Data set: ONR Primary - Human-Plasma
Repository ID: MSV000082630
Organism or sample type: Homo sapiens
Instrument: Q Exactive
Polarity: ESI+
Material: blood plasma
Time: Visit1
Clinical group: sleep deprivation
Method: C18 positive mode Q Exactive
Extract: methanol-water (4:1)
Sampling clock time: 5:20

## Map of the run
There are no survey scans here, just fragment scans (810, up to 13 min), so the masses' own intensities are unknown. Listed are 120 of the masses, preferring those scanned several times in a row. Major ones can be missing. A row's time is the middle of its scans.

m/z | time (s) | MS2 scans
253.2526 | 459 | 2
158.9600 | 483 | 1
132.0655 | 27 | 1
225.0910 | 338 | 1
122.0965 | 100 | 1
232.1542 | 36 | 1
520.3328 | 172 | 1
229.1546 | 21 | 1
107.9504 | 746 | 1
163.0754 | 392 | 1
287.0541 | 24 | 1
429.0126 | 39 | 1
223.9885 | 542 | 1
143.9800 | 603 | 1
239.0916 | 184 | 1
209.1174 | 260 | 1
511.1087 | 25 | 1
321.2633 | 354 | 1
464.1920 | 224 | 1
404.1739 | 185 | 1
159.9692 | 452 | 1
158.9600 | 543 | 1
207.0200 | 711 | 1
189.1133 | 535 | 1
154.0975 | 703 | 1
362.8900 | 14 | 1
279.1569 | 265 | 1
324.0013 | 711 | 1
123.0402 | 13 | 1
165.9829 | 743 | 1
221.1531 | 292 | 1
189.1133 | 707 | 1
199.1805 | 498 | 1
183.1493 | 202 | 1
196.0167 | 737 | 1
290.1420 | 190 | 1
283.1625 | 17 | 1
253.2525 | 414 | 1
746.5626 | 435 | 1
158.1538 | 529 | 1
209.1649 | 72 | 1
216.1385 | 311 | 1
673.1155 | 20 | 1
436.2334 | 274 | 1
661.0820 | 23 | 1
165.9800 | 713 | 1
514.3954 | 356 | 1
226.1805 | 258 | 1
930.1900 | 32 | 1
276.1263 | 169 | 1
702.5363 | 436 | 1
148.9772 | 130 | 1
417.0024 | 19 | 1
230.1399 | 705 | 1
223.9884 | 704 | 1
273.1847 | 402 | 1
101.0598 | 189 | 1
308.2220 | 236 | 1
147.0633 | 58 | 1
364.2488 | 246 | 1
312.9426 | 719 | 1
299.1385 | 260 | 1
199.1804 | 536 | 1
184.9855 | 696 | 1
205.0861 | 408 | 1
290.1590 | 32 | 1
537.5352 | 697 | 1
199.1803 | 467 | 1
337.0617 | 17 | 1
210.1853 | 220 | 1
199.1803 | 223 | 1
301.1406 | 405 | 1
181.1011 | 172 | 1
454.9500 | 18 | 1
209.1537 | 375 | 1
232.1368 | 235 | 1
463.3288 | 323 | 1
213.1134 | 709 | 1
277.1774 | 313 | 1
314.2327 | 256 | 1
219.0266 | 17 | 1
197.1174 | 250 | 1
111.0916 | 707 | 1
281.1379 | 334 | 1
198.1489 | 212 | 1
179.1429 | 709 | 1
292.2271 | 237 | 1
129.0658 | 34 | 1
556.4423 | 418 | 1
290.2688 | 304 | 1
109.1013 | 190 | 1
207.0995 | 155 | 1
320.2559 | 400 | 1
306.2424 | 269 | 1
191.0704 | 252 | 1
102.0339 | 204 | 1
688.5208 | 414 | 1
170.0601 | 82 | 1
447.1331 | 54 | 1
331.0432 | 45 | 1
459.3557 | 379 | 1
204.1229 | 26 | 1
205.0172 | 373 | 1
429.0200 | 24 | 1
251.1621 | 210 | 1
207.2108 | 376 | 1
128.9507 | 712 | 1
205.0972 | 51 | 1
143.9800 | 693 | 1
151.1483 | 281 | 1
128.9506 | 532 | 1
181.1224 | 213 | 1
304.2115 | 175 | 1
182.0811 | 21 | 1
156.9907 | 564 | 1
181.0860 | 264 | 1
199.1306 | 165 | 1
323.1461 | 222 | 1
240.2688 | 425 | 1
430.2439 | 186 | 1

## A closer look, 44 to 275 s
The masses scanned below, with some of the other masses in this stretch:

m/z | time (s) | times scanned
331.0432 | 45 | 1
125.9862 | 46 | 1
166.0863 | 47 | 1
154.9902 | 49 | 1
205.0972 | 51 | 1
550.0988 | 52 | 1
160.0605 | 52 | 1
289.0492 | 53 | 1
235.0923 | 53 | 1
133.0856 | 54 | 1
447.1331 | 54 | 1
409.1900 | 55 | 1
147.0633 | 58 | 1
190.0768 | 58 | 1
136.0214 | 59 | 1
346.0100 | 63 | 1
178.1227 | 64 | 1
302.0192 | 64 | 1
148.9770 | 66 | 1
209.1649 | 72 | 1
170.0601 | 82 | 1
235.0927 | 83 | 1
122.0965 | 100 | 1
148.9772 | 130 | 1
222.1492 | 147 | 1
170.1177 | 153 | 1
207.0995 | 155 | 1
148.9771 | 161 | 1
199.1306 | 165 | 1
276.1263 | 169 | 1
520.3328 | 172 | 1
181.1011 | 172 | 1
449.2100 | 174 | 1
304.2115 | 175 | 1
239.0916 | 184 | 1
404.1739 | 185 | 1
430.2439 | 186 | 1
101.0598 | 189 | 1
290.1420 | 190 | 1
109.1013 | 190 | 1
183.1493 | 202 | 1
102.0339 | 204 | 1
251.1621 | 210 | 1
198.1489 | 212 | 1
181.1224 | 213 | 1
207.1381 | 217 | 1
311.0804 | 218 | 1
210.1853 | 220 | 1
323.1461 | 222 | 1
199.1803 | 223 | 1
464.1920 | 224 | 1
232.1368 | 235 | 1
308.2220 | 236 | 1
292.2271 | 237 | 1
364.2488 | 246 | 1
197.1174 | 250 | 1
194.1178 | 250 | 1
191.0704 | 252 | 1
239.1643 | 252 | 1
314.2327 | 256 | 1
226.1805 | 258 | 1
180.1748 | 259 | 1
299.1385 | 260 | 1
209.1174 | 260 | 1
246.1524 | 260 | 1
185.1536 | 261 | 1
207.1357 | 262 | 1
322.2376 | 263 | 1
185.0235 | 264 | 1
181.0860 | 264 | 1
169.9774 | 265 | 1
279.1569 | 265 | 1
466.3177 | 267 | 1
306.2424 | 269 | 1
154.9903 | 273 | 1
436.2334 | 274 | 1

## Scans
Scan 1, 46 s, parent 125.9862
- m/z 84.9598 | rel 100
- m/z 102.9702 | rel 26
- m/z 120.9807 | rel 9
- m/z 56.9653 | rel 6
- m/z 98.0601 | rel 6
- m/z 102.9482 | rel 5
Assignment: Probably not a sample metabolite as such: calcium adduct ion, CaC3H4NO2+. (p = 0.65)

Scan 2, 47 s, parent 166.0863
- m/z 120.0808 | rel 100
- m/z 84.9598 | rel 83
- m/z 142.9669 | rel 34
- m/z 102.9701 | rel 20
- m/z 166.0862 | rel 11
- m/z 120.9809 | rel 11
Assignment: [M+H]+ of C9H11NO2, probably Phenylalanine, NC(Cc1ccccc1)C(=O)O. Some main peaks are unassigned, so the spectrum may be mixed.

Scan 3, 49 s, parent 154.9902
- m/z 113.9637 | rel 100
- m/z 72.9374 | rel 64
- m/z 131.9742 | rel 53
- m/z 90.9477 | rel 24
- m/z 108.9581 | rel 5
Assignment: Reads as inorganic or metal-containing ion. (p = 0.80)

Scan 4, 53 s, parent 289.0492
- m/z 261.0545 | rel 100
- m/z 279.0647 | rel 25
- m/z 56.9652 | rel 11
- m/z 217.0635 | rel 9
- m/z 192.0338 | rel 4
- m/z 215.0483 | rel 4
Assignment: Best ion formula, uncertain: C18H9O4+. This scan alone may not settle the call. (p = 0.70).
Peaks:
261.0545 = C17H9O3+ (loss of CO)

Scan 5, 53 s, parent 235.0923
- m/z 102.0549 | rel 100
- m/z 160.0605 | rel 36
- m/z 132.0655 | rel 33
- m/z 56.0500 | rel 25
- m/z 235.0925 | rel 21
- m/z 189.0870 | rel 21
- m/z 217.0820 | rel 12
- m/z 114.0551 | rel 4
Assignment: [M+H]+ of C8H14N2O6, probably Ethylenediaminetriacetic acid, O=C(O)CNCCN(CC(=O)O)CC(=O)O. (p = 0.71). Class: Carboxylic acids and derivatives.
Peaks:
56.0500 = C3H6N+
102.0549 = C4H8NO2+ from *CCNCC(=O)O
114.0551 = C5H8NO2+
132.0655 = C5H10NO3+
160.0605 = C6H10NO4+ from *CCN(CC(=O)O)CC(=O)O
189.0870 = C7H13N2O4+ (loss of CH2O2)
217.0820 = C8H13N2O5+ (loss of H2O)
235.0925 = C8H15N2O6+ precursor
Ranked candidates for C8H14N2O6 [M+H]+:
Ethylenediaminetriacetic acid, O=C(O)CNCCN(CC(=O)O)CC(=O)O, p=0.71
none of these, p=0.29

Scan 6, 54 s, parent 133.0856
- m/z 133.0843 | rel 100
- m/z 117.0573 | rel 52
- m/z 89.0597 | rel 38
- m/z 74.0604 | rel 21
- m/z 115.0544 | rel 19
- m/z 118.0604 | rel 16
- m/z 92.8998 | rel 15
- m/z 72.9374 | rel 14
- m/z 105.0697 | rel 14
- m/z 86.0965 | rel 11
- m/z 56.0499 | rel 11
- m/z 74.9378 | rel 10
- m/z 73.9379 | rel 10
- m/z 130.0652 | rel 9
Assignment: Low-mass fragments fit 89.0597 C4H9O2+, 74.0604 C3H8NO+, 56.0499 C3H6N+. Often a marker: 89.0597 (polyethylene glycol unit); isomers are possible. No confident formula. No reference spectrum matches.

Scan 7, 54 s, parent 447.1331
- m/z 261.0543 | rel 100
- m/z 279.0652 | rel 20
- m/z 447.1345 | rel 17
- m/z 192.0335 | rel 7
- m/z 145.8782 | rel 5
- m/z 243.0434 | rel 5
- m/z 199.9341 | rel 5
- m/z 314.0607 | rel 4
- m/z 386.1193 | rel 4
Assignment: Best ion formula, uncertain: C28H19N2O4+. This scan alone may not settle the call. (p = 0.80).
Peaks:
261.0543 = C17H9O3+
279.0652 = C17H11O4+
447.1345 = C28H19N2O4+ precursor

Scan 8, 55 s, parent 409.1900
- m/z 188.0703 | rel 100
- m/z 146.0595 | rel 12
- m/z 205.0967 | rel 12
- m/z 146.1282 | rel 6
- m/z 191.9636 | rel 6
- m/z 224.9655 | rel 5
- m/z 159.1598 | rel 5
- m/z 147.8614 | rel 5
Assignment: Low-mass fragments fit 146.1282 C6H16N3O+, 146.0595 C9H8NO+. No confident formula. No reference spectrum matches.

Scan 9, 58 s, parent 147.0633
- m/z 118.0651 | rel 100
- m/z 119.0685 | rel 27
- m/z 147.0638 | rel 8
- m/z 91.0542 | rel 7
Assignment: No confident formula. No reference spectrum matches.

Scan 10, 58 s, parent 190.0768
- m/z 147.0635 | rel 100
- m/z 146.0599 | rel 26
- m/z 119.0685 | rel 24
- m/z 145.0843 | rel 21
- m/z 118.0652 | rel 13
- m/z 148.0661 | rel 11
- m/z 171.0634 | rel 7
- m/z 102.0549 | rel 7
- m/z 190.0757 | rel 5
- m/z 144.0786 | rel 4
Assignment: Reads as siloxane background ion. (p = 0.95)

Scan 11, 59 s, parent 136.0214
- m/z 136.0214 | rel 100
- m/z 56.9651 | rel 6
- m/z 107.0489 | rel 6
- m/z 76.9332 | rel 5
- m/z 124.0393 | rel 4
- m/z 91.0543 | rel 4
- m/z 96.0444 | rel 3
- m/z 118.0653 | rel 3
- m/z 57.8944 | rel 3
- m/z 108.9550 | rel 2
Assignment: Best ion formula, uncertain: C7H6NS+. This scan alone may not settle the call.

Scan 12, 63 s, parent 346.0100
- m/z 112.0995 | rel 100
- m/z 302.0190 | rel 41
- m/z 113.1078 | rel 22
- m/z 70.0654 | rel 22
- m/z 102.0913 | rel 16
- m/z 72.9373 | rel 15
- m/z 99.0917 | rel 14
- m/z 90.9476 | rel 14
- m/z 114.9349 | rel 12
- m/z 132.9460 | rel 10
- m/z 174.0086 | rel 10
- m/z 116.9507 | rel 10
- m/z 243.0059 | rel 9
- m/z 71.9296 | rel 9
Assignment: Probably not a sample metabolite as such: iron adduct ion, FeC10H14N2O8+. (p = 0.61)

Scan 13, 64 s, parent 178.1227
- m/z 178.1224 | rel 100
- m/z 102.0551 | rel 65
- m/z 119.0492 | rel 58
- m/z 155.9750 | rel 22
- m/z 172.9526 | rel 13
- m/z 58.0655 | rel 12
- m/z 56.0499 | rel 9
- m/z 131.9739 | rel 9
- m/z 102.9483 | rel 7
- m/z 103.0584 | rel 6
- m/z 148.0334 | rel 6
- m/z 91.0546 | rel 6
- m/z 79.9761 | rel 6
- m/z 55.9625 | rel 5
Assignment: Ion formula C11H16NO+; adduct and structure open. This scan alone may not settle the call.

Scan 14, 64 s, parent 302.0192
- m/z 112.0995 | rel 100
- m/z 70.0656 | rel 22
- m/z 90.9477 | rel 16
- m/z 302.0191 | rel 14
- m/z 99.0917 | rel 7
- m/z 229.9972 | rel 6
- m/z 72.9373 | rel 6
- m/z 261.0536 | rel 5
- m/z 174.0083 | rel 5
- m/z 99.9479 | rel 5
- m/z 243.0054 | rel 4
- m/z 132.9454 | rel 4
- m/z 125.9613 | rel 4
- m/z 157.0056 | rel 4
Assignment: Low-mass fragments fit 99.0917 C5H11N2+, 70.0656 C4H8N+. Often a marker: 70.0656 (proline immonium); isomers are possible. No confident formula. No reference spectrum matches.

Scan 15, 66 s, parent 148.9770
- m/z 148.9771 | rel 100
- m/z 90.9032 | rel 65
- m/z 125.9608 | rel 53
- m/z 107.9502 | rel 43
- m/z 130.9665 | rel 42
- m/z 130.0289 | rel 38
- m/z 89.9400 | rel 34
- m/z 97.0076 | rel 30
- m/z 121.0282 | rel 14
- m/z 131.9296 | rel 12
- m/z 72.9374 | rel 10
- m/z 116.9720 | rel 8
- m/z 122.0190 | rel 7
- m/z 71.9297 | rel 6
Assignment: Reads as inorganic or metal-containing ion. (p = 0.80)

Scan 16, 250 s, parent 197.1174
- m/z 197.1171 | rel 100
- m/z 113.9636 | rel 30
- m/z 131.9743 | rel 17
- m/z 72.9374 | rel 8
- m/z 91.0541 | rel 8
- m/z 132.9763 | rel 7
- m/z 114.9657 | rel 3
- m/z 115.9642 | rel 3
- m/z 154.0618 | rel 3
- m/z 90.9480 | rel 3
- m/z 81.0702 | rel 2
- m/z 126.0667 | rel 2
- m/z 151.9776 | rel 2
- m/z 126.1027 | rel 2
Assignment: Best ion formula, uncertain: C11H17O3+. The call may need more than this one scan.

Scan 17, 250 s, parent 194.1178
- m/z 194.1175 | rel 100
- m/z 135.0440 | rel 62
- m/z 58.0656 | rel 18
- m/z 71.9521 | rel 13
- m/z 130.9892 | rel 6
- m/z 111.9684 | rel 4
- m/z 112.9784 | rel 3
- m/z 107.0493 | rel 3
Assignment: Likely formula C11H16NO2 ([M]+, ion C11H16NO2+). (p = 0.81).
Peaks:
58.0656 = C3H8N+
107.0493 = C7H7O+ (loss of C4H9NO)
135.0440 = C8H7O2+ (loss of C3H9N)
194.1175 = C11H16NO2+ precursor
Ranked candidates for C11H16NO2 [M]+:
(4-carboxyphenyl)methyl-trimethylazanium, C[N+](C)(C)Cc1ccc(C(=O)O)cc1, p=0.48
(3-carboxyphenyl)methyl-trimethylazanium, C[N+](C)(C)Cc1cccc(C(=O)O)c1, p=0.03
none of these, p=0.49

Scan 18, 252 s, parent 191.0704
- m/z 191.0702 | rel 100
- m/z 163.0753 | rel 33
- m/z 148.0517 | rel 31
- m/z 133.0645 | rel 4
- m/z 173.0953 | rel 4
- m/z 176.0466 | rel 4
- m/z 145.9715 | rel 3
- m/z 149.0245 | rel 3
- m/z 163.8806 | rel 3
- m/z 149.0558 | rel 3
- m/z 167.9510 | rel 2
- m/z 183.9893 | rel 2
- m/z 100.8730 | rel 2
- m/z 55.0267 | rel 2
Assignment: Ion formula C11H11O3+; adduct and structure open. This scan alone may not settle the call. (p = 0.98).
Peaks:
133.0645 = C9H9O+ (loss of C2H2O2)
148.0517 = C9H8O2+•
163.0753 = C10H11O2+ (loss of CO)
176.0466 = C10H8O3+•
191.0702 = C11H11O3+ precursor
Ranked candidates for C11H12O4 [M+H-H2O]+:
Dimethoxycinnamic acid, COC(C(=O)O)=C(OC)c1ccccc1, p=0.10
3,4-Dimethoxycinnamic acid, COc1ccc(C=CC(=O)O)cc1OC, p=0.06
none of these, p=0.84

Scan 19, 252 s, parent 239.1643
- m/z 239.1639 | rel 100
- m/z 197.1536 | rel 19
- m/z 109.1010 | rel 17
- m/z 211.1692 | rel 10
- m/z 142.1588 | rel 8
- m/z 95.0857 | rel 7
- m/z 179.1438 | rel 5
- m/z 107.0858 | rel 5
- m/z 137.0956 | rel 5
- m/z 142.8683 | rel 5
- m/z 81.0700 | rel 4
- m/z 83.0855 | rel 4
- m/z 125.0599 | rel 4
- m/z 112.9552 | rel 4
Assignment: Ion formula C14H23O3+; adduct and structure open. (p = 0.99).
Peaks:
81.0700 = C6H9+
83.0855 = C6H11+
95.0857 = C7H11+
107.0858 = C8H11+
109.1010 = C8H13+
125.0599 = C7H9O2+
137.0956 = C9H13O+
179.1438 = C12H19O+ (loss of C2H4O2)
197.1536 = C12H21O2+ (loss of C2H2O)
211.1692 = C13H23O2+ (loss of CO)
239.1639 = C14H23O3+ precursor

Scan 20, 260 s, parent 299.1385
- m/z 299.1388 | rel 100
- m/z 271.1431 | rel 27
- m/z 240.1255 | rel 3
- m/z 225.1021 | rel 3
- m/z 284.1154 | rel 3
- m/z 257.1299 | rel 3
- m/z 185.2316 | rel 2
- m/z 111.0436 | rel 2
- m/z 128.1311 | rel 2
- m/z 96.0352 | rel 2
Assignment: Best ion formula, uncertain: C17H19N2O3+. (p = 0.78).
Peaks:
111.0436 = C6H7O2+
225.1021 = C14H13N2O+ (loss of C3H6O2)
240.1255 = C15H16N2O+•
271.1431 = C16H19N2O2+ (loss of CO)
284.1154 = C16H16N2O3+•
299.1388 = C17H19N2O3+ precursor

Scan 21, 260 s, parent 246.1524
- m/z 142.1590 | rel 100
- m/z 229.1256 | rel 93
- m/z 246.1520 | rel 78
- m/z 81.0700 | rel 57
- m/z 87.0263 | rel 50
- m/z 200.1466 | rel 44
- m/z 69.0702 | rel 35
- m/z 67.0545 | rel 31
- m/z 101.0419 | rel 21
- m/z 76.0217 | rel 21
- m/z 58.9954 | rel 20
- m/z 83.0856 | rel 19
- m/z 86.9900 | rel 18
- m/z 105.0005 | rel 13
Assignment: [M+H]+ of C12H23NO2S, probably 2-octyl-1,3-thiazolidine-4-carboxylic acid, CCCCCCCCC1NC(C(=O)O)CS1. (p = 0.70). Class: Carboxylic acids and derivatives.
Peaks:
58.9954 = C2H3S+
67.0545 = C5H7+
69.0702 = C5H9+
76.0217 = C2H6NS+
81.0700 = C6H9+
83.0856 = C6H11+
86.9900 = C3H3OS+
87.0263 = C4H7S+
101.0419 = C5H9S+
105.0005 = C3H5O2S+
142.1590 = C9H20N+
200.1466 = C11H22NS+ (loss of CH2O2)
229.1256 = C12H21O2S+ (loss of NH3)
246.1520 = C12H24NO2S+ precursor
Ranked candidates for C12H23NO2S [M+H]+:
2-octyl-1,3-thiazolidine-4-carboxylic acid, CCCCCCCCC1NC(C(=O)O)CS1, p=0.70
none of these, p=0.30

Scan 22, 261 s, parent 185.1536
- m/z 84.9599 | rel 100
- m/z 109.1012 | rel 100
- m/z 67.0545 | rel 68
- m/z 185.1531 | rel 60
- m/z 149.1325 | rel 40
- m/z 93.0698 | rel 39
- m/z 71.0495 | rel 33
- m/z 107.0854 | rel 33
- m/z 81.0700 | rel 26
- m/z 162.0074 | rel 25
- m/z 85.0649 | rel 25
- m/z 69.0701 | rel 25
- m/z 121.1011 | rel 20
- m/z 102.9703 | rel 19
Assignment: Ion formula C11H21O2+; adduct and structure open. (p = 1.00).
Peaks:
67.0545 = C5H7+
69.0701 = C5H9+
71.0495 = C4H7O+
81.0700 = C6H9+
85.0649 = C5H9O+
93.0698 = C7H9+
107.0854 = C8H11+
109.1012 = C8H13+ (loss of C3H8O2)
121.1011 = C9H13+
149.1325 = C11H17+ (loss of 2 H2O)
185.1531 = C11H21O2+ precursor
Ranked candidates:
undecane-2,10-dione, CC(=O)CCCCCCCC(C)=O as [M+H]+, p=0.11
4,6-dihydroxy-9-methyldecan-2-one, CC(=O)CC(O)CC(O)CCC(C)C as [M+H-H2O]+, p=0.04
none of these, p=0.85

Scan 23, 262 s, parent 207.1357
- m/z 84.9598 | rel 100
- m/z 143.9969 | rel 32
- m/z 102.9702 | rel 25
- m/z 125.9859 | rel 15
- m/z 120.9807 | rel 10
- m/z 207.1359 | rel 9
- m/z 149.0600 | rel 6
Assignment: Ion formula C11H20NaO2+; adduct and structure open. Another ion of the same compound would help confirm this. Some main peaks are unassigned, so the spectrum may be mixed.

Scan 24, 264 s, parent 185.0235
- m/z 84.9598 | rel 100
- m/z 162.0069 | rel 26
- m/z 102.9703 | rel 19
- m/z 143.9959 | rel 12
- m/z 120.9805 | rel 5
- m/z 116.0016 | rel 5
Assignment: Probably not a sample metabolite as such: calcium adduct ion, CaC5H9N2O3+. (p = 0.93)

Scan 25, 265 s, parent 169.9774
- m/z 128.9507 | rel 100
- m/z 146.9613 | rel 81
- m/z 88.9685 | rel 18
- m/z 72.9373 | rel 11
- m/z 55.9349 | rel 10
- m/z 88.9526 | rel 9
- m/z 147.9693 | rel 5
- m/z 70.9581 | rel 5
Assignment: Reads as inorganic or metal-containing ion. (p = 0.80)

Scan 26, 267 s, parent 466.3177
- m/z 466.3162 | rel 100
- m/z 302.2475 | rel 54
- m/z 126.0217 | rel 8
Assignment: [M+H]+ of C26H43NO6; a weak lead is glycocholic acid, CC(CCC(=O)NCC(=O)O)C1CCC2C3C(O)CC4CC(O)CCC4(C)C3CC(O)C12C or something close to it. (p = 0.54). Class: Steroids and steroid derivatives. This scan alone may not settle the call.
Peaks:
302.2475 = C20H32NO+
466.3162 = C26H44NO6+ precursor
Ranked candidates for C26H43NO6 [M+H]+:
glycocholic acid, CC(CCC(=O)NCC(=O)O)C1CCC2C3C(O)CC4CC(O)CCC4(C)C3CC(O)C12C, p=0.07
CC(CCC(=O)NCC(=O)O)C1CCC2C3CC(O)C4C(O)CCCC4(C)C3CC(O)C12C, p=0.06
CC(CCC=O)C1CCC2C3C(O)CC4CC(O)(NCC(=O)O)CCC4(C)C3CC(O)C12C, p=0.06
CC(CCC(=O)NCC(=O)O)C1CCC2C3(O)CCC4CC(O)CCC4(C)C3CC(O)C12C, p=0.05
CC(CCC(=O)O)C1CCC2C3C(O)CC4CC(OC(=O)CN)CCC4(C)C3CC(O)C12C, p=0.05
none of these, p=0.71

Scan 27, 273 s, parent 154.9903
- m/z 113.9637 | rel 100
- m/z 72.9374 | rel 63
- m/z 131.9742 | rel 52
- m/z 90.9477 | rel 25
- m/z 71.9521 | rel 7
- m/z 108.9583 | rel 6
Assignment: Reads as inorganic or metal-containing ion. (p = 0.80)

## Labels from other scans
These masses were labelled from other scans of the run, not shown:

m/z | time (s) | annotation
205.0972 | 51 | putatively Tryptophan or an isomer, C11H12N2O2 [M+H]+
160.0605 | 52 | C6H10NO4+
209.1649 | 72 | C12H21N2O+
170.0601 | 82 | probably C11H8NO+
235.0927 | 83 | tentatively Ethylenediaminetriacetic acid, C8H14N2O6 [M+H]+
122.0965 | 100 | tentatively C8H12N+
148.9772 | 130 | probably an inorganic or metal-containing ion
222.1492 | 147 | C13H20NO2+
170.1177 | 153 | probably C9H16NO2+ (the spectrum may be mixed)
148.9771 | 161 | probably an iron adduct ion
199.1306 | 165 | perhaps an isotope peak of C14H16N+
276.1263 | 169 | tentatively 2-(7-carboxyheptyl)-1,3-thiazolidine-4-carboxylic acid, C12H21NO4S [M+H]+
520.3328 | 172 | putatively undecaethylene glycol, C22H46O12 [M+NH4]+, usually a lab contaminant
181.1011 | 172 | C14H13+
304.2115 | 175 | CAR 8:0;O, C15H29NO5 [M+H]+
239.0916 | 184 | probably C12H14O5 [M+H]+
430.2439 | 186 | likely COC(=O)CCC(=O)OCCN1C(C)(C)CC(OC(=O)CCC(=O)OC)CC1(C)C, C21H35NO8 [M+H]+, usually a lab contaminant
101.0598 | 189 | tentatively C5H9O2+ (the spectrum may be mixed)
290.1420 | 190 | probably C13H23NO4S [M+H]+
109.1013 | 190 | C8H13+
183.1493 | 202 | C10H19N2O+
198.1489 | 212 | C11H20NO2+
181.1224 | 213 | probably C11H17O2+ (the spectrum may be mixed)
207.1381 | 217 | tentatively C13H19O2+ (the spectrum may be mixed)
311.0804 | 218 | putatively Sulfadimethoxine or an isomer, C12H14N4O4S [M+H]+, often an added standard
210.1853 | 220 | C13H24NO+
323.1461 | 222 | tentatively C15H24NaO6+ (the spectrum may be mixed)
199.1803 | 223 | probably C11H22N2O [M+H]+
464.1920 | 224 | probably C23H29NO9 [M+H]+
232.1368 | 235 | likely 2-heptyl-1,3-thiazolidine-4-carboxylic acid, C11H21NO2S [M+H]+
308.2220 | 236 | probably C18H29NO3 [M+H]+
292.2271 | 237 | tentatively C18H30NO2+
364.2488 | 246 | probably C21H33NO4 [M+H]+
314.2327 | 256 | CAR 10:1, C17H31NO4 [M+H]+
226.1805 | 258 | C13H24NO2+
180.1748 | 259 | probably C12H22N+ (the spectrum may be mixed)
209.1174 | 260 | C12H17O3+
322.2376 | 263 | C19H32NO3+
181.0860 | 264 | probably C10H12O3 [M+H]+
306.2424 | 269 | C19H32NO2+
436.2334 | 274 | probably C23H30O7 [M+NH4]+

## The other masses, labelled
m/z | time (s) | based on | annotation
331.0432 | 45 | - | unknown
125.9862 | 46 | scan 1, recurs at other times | probably a calcium adduct ion (perhaps background, or a peak's tail)
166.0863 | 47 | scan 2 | likely Phenylalanine, C9H11NO2 [M+H]+ (the spectrum may be mixed)
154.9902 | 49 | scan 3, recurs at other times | probably an inorganic or metal-containing ion (perhaps background, or a peak's tail)
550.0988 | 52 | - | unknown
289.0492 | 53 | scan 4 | tentatively C18H9O4+
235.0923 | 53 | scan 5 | likely Ethylenediaminetriacetic acid, C8H14N2O6 [M+H]+
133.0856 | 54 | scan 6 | unknown
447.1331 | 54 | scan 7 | tentatively C28H19N2O4+
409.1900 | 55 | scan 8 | unknown
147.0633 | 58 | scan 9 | unknown
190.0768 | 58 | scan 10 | probably a siloxane background ion
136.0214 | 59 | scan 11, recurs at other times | tentatively C7H6NS+ (perhaps background, or a peak's tail)
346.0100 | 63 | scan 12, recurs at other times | probably an iron adduct ion (perhaps background, or a peak's tail)
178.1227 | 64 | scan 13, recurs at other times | probably C11H16NO+ (perhaps background, or a peak's tail)
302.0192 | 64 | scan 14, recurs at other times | unknown (perhaps background, or a peak's tail)
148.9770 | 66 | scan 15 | probably an inorganic or metal-containing ion
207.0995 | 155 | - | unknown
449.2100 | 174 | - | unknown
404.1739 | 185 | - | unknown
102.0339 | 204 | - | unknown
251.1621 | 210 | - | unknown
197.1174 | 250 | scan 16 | tentatively C11H17O3+
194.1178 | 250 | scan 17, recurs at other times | probably C11H16NO2 [M]+ (perhaps background, or a peak's tail)
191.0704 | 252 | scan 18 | probably C11H11O3+
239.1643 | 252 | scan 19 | C14H23O3+
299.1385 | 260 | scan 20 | tentatively C17H19N2O3+
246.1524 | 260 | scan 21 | likely 2-octyl-1,3-thiazolidine-4-carboxylic acid, C12H23NO2S [M+H]+
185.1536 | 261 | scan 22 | C11H21O2+
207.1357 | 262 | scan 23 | probably C11H20NaO2+ (the spectrum may be mixed)
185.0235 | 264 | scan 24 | probably a calcium adduct ion
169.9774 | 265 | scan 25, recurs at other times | probably an inorganic or metal-containing ion (perhaps background, or a peak's tail)
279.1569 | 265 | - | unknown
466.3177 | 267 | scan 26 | tentatively glycocholic acid or an isomer, C26H43NO6 [M+H]+
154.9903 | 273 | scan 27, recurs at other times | probably an inorganic or metal-containing ion (perhaps background, or a peak's tail)